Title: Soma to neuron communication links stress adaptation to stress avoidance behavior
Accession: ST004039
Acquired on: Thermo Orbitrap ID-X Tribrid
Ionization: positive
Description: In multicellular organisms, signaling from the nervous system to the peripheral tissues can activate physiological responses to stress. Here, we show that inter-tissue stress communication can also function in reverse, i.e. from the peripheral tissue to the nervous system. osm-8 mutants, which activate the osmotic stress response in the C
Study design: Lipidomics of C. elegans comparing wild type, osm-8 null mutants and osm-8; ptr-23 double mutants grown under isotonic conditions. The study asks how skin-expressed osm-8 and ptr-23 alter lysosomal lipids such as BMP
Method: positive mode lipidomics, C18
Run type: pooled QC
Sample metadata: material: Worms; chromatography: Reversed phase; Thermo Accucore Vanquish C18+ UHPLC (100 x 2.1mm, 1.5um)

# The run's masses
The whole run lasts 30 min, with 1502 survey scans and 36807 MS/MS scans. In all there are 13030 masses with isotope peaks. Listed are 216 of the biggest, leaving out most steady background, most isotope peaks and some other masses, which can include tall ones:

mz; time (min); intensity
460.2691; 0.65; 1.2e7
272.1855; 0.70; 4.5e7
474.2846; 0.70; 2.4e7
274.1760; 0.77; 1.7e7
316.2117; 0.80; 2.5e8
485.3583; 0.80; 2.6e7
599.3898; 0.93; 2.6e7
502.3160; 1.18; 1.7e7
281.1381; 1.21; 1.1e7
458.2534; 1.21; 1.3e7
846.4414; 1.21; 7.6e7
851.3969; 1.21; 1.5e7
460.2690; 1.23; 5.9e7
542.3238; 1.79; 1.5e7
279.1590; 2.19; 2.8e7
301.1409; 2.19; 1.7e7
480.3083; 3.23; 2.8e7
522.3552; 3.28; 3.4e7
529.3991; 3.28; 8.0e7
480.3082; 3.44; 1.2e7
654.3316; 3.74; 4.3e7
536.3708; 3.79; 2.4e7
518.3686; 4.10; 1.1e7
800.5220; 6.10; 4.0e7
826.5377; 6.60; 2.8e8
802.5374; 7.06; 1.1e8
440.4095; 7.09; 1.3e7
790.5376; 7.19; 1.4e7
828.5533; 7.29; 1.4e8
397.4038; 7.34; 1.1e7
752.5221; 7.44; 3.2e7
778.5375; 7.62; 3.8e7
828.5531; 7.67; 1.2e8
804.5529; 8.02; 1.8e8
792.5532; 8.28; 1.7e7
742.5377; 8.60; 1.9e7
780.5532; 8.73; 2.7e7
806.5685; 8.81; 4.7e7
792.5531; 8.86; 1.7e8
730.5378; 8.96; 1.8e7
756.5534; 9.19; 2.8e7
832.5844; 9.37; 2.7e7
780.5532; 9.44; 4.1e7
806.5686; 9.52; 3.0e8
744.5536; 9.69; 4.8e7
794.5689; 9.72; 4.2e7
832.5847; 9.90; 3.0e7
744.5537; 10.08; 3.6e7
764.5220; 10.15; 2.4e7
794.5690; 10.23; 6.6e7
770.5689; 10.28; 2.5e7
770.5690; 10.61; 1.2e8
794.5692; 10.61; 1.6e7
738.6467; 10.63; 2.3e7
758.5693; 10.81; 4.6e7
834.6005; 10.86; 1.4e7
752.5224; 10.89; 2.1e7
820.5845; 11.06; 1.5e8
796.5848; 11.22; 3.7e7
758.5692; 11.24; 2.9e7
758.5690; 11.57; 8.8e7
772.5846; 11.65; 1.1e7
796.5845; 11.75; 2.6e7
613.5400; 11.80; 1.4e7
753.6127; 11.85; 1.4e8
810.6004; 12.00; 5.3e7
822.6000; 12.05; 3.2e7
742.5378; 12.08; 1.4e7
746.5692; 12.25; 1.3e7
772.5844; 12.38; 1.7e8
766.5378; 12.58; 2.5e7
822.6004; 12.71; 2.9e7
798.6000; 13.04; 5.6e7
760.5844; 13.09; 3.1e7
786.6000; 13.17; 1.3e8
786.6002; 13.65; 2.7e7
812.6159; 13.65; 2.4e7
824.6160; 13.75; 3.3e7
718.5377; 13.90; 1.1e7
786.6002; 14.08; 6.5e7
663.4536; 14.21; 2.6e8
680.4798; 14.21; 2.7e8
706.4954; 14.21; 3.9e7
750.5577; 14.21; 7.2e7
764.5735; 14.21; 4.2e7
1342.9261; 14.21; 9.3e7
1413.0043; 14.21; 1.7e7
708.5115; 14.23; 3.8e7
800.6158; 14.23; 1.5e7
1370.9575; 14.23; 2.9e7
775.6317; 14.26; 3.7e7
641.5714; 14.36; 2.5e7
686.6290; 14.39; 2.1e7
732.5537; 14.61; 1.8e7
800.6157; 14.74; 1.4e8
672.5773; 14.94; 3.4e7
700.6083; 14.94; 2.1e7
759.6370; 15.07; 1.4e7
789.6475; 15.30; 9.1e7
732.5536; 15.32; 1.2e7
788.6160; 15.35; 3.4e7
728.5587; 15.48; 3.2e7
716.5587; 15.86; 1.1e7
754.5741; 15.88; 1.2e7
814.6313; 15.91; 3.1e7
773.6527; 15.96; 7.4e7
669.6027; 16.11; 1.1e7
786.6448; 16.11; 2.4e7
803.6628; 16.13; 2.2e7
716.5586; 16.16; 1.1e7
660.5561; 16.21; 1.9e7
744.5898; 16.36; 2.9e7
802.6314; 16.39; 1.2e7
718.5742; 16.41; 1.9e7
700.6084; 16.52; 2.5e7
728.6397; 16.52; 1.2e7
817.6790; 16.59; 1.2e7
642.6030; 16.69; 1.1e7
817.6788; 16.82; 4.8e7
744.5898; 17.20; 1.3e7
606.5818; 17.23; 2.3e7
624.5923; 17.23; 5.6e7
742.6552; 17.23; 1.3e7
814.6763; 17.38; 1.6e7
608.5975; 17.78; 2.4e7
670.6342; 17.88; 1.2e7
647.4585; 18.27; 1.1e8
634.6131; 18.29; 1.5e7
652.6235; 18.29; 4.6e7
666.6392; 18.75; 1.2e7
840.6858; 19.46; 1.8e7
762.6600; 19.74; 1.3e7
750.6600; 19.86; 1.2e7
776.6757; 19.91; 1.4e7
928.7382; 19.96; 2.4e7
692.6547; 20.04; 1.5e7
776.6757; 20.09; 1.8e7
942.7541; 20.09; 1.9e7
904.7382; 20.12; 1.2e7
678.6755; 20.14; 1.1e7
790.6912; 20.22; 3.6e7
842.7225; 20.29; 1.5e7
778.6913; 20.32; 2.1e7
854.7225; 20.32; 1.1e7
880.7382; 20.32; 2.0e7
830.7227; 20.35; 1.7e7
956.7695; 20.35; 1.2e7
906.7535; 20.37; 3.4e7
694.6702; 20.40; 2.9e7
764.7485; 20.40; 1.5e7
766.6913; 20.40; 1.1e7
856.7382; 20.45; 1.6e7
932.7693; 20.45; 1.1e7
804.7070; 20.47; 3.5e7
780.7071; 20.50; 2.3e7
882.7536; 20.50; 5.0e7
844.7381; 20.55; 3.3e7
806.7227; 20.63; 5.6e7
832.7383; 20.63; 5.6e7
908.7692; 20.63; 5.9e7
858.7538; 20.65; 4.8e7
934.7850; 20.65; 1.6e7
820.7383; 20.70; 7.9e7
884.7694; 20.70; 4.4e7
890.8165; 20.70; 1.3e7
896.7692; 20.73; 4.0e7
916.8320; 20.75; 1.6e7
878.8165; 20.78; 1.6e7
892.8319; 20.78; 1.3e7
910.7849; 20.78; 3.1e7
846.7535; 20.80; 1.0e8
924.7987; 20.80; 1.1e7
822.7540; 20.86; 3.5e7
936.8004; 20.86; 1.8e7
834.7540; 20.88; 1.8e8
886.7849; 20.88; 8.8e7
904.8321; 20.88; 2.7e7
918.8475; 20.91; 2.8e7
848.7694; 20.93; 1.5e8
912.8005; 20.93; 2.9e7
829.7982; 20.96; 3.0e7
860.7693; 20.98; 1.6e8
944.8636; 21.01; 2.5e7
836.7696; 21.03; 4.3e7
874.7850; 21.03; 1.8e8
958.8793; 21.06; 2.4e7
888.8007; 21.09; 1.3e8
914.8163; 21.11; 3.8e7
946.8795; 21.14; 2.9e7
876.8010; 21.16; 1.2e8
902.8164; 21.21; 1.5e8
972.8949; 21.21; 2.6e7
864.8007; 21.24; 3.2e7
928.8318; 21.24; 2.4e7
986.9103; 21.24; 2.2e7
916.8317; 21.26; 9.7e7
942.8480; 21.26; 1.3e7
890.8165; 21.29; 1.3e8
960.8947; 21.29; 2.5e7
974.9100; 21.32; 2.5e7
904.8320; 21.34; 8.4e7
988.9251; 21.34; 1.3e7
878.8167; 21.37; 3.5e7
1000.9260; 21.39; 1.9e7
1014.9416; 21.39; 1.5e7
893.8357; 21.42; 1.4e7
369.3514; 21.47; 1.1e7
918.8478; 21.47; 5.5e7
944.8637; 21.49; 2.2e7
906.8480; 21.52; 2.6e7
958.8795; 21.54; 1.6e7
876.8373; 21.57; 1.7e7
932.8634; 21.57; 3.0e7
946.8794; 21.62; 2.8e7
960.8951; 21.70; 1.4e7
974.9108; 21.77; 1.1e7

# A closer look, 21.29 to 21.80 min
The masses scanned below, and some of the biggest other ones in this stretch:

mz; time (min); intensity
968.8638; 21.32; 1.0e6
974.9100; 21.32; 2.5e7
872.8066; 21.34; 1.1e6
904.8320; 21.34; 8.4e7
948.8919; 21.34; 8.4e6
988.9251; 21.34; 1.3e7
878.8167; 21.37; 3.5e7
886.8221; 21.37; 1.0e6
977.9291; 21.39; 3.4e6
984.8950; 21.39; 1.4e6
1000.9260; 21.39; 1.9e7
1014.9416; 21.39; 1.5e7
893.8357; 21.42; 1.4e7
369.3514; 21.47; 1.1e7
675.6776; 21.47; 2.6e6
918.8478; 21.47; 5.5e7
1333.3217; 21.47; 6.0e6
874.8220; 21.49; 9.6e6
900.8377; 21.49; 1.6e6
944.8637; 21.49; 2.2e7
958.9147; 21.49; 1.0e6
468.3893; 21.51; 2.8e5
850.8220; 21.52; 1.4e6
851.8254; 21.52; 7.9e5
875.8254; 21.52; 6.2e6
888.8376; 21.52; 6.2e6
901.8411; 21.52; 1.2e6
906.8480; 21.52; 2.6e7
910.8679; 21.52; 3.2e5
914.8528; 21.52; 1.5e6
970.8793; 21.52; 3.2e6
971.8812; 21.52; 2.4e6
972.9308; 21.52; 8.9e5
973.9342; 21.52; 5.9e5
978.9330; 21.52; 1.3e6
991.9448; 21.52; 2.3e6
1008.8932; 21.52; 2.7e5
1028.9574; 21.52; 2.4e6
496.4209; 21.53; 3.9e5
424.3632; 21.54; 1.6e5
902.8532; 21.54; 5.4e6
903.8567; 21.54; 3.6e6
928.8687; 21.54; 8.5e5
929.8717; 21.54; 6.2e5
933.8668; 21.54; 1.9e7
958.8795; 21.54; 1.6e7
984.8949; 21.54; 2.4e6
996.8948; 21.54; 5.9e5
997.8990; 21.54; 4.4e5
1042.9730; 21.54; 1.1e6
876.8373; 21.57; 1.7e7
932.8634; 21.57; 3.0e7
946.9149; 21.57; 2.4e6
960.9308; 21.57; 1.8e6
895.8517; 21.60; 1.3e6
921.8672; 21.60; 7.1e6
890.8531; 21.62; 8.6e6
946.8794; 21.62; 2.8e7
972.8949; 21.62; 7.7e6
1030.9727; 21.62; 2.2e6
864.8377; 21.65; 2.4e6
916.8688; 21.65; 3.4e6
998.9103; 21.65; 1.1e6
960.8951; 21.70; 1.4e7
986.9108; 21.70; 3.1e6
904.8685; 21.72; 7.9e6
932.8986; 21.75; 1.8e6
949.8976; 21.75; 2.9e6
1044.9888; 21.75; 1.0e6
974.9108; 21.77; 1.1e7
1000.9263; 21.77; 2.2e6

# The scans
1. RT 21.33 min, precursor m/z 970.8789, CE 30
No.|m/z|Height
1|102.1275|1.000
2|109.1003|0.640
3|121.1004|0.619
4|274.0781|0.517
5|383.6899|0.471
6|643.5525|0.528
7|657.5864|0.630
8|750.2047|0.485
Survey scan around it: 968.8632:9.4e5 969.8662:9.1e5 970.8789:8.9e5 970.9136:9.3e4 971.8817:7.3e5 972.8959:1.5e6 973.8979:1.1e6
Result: Tentative composition C62H116NO6+. (p = 0.80).
Fragment ions:
- 109.1003 C8H13+
- 121.1004 C9H13+
- 643.5525 C41H73NO4+•

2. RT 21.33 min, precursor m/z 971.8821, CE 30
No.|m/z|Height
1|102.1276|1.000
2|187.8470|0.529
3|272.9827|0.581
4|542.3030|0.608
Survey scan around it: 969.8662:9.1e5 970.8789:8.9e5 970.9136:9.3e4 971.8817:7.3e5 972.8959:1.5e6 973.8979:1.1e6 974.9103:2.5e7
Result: The ion is C62H116NO6+. The selected precursor is its M+1 isotope peak.

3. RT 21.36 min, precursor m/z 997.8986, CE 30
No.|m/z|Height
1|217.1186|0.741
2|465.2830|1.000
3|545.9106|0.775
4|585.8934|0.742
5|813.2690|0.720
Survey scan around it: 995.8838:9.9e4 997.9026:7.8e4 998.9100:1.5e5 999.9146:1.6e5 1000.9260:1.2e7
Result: Tentative composition C64H118NO6+. The selected precursor is its M+1 isotope peak.

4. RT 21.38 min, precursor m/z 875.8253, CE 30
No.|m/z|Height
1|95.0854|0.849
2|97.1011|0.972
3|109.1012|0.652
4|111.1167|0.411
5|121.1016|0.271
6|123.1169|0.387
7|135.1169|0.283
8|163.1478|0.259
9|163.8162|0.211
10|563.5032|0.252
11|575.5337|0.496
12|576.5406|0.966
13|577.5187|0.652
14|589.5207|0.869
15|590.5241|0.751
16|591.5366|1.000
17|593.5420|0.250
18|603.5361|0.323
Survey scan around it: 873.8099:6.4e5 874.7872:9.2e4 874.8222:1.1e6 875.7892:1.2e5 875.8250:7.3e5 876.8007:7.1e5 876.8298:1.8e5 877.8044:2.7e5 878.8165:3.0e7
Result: Tentative composition C56H108NO5+. The selected precursor is its M+1 isotope peak. (p = 0.80)

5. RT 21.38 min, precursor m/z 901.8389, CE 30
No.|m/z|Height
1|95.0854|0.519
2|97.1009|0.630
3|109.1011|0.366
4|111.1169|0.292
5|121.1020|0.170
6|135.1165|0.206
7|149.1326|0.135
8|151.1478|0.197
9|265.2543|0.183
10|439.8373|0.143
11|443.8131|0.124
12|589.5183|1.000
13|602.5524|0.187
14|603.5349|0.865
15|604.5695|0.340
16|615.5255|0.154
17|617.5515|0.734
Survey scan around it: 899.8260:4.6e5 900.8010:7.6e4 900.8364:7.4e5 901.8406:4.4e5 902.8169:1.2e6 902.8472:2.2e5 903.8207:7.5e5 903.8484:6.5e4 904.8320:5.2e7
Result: Tentative composition C58H110NO5+.

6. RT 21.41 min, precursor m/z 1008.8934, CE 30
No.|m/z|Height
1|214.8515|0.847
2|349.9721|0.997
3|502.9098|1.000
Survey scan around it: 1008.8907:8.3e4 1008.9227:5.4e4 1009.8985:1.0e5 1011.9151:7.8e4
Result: Tentative composition C65H118NO6+. This scan alone may not settle the call. Some main peaks are unassigned, so the spectrum may be mixed.

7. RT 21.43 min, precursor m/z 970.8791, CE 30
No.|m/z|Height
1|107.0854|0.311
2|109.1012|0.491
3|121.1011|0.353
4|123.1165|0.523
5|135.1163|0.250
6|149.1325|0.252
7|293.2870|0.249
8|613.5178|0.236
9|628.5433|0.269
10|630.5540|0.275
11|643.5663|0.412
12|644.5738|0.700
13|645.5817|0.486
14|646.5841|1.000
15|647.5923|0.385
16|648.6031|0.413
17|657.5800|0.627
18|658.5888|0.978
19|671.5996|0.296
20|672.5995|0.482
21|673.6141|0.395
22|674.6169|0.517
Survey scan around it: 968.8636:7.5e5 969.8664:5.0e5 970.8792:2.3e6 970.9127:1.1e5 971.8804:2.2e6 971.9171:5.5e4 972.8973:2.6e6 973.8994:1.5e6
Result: Level 3: TG 59:4 | C62H112O6 | [M+NH4]+.
Fragment ions:
- 107.0854 C8H11+
- 109.1012 C8H13+
- 121.1011 C9H13+
- 123.1165 C9H15+
- 135.1163 C10H15+
- 149.1325 C11H17+
- 613.5178 C40H69O4+
- 643.5663 C42H75O4+
- 644.5738 C42H76O4+•
- 645.5817 C42H77O4+
- 657.5800 C43H77O4+
- 658.5888 C43H78O4+•

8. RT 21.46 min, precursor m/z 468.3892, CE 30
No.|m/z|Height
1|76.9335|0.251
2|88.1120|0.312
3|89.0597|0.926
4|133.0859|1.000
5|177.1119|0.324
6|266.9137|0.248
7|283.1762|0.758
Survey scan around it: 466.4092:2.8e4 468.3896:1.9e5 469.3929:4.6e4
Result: The ion is C24H54NO7+. (p = 0.93)

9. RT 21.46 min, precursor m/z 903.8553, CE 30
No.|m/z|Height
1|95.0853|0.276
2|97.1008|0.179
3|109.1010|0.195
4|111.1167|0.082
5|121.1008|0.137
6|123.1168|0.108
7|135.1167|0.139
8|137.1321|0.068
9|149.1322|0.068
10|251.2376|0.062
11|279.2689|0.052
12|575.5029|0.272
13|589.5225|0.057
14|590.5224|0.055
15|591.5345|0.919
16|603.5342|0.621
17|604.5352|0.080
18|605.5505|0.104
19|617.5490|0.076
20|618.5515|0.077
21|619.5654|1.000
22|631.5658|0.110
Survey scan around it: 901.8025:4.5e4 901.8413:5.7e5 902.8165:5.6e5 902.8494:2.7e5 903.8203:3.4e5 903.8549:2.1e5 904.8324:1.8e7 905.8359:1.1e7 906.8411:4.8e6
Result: Tentative composition C58H112NO5+. The spectrum may be mixed.

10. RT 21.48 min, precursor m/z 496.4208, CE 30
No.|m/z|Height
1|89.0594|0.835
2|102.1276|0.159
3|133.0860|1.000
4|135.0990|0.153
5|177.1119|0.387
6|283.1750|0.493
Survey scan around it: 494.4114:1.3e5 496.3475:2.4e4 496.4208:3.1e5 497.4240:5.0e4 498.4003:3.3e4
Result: Ion C26H58NO7+, likely [M+NH4]+ of C26H54O7; structure open. (p = 0.90).
Fragment ions:
- 283.1750 C12H27O7+

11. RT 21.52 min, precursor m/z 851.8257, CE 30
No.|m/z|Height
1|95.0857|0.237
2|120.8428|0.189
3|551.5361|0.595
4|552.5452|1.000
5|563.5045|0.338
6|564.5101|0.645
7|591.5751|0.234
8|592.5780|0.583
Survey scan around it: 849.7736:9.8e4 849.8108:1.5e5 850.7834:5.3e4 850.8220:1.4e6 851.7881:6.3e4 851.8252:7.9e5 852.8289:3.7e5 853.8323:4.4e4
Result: Tentative composition C54H108NO5+.

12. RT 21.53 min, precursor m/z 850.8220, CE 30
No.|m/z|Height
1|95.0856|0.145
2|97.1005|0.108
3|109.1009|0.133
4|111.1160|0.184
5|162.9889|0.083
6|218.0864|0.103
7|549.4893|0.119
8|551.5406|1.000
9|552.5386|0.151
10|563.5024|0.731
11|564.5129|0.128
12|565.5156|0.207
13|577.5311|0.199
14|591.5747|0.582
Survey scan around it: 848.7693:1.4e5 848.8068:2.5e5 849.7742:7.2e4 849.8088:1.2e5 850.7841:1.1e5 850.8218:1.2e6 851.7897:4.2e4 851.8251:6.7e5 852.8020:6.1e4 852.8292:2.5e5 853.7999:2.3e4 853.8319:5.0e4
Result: The ion is C54H108NO5+. This scan alone may not settle the call.

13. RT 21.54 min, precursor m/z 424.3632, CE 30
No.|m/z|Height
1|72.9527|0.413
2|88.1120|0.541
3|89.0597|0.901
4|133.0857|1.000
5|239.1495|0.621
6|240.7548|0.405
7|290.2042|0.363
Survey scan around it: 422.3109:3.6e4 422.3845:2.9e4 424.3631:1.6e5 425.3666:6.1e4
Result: The ion is C22H50NO6+. (p = 1.00) Likely class: Organooxygen compounds.

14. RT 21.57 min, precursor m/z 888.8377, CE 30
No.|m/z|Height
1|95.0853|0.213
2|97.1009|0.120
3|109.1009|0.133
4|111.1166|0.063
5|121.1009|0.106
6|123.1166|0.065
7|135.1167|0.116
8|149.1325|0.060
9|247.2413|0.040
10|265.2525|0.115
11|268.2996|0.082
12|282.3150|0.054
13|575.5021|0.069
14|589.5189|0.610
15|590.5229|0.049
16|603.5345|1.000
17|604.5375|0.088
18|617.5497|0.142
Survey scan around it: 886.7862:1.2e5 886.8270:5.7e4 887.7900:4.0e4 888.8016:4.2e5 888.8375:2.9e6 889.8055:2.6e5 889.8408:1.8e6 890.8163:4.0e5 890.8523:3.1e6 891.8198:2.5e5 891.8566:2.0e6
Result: Tentative composition C57H110NO5+.
Fragment ions:
- 95.0853 C7H11+
- 97.1009 C7H13+
- 109.1009 C8H13+
- 111.1166 C8H15+
- 121.1009 C9H13+
- 123.1166 C9H15+
- 135.1167 C10H15+
- 149.1325 C11H17+
- 247.2413 C18H31+
- 265.2525 C18H33O+
- 268.2996 C18H38N+
- 282.3150 C19H40N+
- 575.5021 C37H67O4+
- 589.5189 C38H69O4+
- 603.5345 C39H71O4+
- 617.5497 C40H73O4+

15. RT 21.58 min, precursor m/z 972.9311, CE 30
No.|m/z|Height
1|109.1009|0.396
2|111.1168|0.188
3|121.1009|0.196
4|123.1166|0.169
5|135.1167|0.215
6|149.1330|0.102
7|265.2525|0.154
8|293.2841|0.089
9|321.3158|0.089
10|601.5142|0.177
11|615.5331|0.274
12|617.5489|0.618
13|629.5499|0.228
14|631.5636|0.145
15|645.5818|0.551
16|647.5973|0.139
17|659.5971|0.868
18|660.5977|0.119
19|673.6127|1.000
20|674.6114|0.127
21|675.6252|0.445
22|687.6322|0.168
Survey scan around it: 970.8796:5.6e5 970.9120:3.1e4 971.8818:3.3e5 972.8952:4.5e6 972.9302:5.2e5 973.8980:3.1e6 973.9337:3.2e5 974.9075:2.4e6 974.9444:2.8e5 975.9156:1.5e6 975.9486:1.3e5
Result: Tentative composition C63H122NO5+. Another ion of the same compound would help confirm this. (p = 0.62) The spectrum may be mixed.
Fragment ions:
- 109.1009 C8H13+
- 111.1168 C8H15+
- 121.1009 C9H13+
- 123.1166 C9H15+
- 135.1167 C10H15+
- 149.1330 C11H17+
- 265.2525 C18H33O+
- 293.2841 C20H37O+
- 617.5489 C40H73O4+
- 631.5636 C41H75O4+
- 645.5818 C42H77O4+
- 647.5973 C42H79O4+
- 659.5971 C43H79O4+
- 673.6127 C44H81O4+

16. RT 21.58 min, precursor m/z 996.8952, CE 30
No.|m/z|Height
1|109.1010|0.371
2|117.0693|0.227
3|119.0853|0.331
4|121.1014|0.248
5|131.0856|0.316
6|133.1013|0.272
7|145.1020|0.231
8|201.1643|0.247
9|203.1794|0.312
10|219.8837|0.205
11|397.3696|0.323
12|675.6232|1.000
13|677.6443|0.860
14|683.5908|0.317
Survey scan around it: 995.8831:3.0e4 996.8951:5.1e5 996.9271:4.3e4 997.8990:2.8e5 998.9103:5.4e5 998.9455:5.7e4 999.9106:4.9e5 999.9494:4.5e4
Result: The ion is C64H118NO6+. (p = 0.91).
Fragment ions:
- 109.1010 C8H13+
- 117.0693 C9H9+
- 119.0853 C9H11+
- 121.1014 C9H13+
- 131.0856 C10H11+
- 133.1013 C10H13+
- 201.1643 C15H21+
- 203.1794 C15H23+
- 397.3696 C28H47N+•
- 677.6443 C44H85O4+

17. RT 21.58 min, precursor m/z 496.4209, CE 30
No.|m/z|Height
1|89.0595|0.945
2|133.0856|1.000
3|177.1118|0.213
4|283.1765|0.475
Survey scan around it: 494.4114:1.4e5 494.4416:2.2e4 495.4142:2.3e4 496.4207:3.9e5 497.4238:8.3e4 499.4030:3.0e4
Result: Ion C26H58NO7+, likely [M+NH4]+ of C26H54O7; structure open. (p = 0.92)

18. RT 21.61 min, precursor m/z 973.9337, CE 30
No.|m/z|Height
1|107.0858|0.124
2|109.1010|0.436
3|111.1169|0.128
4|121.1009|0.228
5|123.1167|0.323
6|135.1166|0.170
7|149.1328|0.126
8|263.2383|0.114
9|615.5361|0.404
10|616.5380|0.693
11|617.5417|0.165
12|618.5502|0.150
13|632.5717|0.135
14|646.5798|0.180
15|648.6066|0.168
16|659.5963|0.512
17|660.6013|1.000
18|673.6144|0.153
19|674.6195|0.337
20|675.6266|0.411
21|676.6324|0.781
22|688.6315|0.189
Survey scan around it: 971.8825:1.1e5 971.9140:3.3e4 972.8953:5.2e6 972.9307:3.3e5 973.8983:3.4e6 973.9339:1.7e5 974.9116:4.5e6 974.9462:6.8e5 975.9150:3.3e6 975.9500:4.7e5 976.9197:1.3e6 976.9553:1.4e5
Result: Low-mass fragments fit 135.1166 C10H15+, 123.1167 C9H15+, 121.1009 C9H13+, 111.1169 C8H15+, 109.1010 C8H13+, 107.0858 C8H11+. The spectrum may be mixed.

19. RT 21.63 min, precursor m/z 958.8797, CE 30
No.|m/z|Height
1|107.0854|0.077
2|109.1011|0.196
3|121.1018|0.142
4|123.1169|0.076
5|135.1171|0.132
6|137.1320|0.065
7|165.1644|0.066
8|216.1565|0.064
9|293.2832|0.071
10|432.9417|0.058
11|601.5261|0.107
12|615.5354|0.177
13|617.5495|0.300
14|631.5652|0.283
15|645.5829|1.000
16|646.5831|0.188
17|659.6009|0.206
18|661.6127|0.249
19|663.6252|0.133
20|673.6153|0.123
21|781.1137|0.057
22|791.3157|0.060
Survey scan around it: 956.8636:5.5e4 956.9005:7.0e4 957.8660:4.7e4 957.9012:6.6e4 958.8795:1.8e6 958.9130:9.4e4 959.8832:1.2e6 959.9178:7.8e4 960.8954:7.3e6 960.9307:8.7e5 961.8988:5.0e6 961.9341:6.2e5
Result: Level 3: TG 58:3 | C61H112O6 | [M+NH4]+.
Fragment ions:
- 107.0854 C8H11+
- 109.1011 C8H13+
- 121.1018 C9H13+
- 123.1169 C9H15+
- 135.1171 C10H15+
- 137.1320 C10H17+
- 165.1644 C12H21+
- 293.2832 C20H37O+
- 617.5495 C40H73O4+
- 631.5652 C41H75O4+
- 661.6127 C43H81O4+

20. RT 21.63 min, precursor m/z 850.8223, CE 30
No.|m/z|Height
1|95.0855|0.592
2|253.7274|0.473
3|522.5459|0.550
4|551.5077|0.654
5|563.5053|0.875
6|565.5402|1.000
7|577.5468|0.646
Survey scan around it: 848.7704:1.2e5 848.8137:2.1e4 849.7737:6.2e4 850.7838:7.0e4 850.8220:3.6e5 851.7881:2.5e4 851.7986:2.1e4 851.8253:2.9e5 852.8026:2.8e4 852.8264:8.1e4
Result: Tentative composition C54H108NO5+.

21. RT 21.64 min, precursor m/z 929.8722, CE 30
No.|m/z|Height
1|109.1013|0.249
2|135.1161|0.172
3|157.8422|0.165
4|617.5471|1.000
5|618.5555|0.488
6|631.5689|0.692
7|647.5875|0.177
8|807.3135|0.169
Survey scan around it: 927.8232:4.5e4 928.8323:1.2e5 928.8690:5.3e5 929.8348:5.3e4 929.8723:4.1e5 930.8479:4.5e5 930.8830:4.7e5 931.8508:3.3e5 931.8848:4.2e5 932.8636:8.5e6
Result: Tentative composition C60H114NO5+. The selected precursor is its M+1 isotope peak.

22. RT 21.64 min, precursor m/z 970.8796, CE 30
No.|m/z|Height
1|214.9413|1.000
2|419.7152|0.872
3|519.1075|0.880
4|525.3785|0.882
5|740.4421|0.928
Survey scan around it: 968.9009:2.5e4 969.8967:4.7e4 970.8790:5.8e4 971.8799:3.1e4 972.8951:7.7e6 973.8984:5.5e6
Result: Tentative composition C62H116NO6+. Some main peaks are unassigned, so the spectrum may be mixed.

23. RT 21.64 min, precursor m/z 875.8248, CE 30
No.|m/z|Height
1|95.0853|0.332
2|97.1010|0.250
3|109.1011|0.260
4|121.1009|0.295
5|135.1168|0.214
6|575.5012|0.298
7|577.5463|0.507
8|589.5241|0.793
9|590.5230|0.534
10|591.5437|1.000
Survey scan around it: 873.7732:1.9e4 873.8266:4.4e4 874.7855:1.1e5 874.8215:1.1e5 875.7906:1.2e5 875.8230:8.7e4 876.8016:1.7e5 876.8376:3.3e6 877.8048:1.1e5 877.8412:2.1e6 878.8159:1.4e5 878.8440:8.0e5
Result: Tentative composition C57H109O5+. The selected precursor is its M+2 isotope peak. The spectrum may be mixed.

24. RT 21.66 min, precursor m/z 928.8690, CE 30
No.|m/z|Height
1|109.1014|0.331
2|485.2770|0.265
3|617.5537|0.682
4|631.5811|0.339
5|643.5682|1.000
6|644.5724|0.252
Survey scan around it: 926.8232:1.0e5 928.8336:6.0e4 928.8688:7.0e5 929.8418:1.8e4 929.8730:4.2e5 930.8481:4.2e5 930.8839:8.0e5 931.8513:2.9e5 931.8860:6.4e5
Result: Tentative composition C60H114NO5+. This scan alone may not settle the call.

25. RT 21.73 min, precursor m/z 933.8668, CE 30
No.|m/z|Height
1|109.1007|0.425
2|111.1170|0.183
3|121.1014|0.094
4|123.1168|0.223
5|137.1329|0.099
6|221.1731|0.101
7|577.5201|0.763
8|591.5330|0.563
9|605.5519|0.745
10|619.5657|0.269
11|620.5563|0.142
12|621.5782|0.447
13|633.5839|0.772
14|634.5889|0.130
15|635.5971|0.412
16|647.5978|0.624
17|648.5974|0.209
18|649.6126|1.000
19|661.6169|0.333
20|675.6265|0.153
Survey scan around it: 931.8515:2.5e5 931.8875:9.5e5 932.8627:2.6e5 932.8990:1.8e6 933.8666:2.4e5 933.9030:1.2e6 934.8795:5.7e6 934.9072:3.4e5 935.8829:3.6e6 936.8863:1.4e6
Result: Tentative composition C59H114NO6+. The spectrum may be mixed.

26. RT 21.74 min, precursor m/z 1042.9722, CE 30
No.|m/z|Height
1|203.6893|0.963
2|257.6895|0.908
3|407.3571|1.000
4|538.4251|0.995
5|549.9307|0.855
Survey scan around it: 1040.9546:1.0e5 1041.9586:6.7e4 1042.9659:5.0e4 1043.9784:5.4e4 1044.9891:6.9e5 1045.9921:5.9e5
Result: Tentative composition C67H128NO6+. This scan alone may not settle the call. Some main peaks are unassigned, so the spectrum may be mixed.

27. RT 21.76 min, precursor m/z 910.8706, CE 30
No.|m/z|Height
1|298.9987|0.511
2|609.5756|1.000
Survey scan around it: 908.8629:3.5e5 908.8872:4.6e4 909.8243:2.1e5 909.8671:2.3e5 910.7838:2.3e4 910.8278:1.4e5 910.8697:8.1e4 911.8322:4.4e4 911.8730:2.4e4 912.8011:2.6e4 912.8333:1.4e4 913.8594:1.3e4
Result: Tentative composition C57H114NO6+. The selected precursor is its M+2 isotope peak. The spectrum may be mixed.

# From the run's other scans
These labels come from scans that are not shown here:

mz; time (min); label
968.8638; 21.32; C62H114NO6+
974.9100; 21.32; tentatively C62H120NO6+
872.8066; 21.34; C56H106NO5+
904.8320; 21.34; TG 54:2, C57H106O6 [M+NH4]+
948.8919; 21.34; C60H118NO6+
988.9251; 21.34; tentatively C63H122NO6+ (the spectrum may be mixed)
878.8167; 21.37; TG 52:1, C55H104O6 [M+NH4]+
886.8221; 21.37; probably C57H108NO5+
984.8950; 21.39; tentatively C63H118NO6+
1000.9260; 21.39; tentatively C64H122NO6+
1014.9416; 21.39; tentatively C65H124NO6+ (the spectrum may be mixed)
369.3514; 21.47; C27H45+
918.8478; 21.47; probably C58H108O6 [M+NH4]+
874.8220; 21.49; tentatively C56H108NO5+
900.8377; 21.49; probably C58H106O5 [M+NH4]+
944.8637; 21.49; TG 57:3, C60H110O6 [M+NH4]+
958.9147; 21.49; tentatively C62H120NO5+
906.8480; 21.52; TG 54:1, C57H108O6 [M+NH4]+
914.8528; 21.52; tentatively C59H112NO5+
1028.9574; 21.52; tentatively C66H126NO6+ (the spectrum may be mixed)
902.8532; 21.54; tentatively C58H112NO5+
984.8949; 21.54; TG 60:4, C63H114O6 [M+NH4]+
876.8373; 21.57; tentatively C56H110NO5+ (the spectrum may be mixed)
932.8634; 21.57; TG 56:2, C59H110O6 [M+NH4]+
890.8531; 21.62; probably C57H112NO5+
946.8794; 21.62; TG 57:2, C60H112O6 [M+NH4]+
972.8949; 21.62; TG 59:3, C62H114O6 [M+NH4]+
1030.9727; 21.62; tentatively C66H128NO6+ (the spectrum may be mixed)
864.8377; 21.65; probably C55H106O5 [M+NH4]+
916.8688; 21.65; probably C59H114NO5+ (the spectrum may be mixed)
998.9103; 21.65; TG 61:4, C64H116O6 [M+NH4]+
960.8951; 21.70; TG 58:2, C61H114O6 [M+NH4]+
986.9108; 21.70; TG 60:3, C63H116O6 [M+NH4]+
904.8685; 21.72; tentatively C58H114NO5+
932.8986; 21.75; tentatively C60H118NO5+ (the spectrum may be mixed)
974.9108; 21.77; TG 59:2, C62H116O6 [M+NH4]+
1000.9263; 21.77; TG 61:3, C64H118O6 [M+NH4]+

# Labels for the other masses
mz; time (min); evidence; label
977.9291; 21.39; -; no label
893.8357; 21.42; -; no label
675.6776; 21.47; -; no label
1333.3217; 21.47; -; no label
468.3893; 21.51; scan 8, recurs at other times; C24H54NO7+ (perhaps background, or a peak's tail)
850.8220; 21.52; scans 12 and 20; probably C54H108NO5+
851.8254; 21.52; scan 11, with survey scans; probably an isotope peak of 850.8220
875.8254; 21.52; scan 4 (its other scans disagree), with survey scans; probably an isotope peak of 874.8220
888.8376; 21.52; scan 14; tentatively C57H110NO5+
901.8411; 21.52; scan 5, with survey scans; probably an isotope peak of 900.8377
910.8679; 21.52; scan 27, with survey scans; probably an isotope peak of 906.8480
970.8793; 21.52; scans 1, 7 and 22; TG 59:4, C62H112O6 [M+NH4]+
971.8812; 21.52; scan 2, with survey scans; probably an isotope peak of 970.8793
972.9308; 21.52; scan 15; tentatively C63H122NO5+ (the spectrum may be mixed)
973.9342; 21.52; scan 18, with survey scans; probably an isotope peak of 972.9308
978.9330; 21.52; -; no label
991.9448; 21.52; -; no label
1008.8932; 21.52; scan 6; tentatively C65H118NO6+ (the spectrum may be mixed)
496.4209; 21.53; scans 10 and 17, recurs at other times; probably C26H54O7 [M+NH4]+ (perhaps background, or a peak's tail)
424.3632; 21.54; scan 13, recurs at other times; C22H50NO6+ (perhaps background, or a peak's tail)
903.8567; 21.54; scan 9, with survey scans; probably an isotope peak of 902.8532
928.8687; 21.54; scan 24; tentatively C60H114NO5+
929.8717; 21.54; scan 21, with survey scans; probably an isotope peak of 928.8687
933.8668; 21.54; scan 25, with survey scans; probably an isotope peak of 932.8634
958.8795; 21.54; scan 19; TG 58:3, C61H112O6 [M+NH4]+
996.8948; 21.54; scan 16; C64H118NO6+
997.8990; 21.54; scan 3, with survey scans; probably an isotope peak of 996.8948
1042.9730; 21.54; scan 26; tentatively C67H128NO6+ (the spectrum may be mixed)
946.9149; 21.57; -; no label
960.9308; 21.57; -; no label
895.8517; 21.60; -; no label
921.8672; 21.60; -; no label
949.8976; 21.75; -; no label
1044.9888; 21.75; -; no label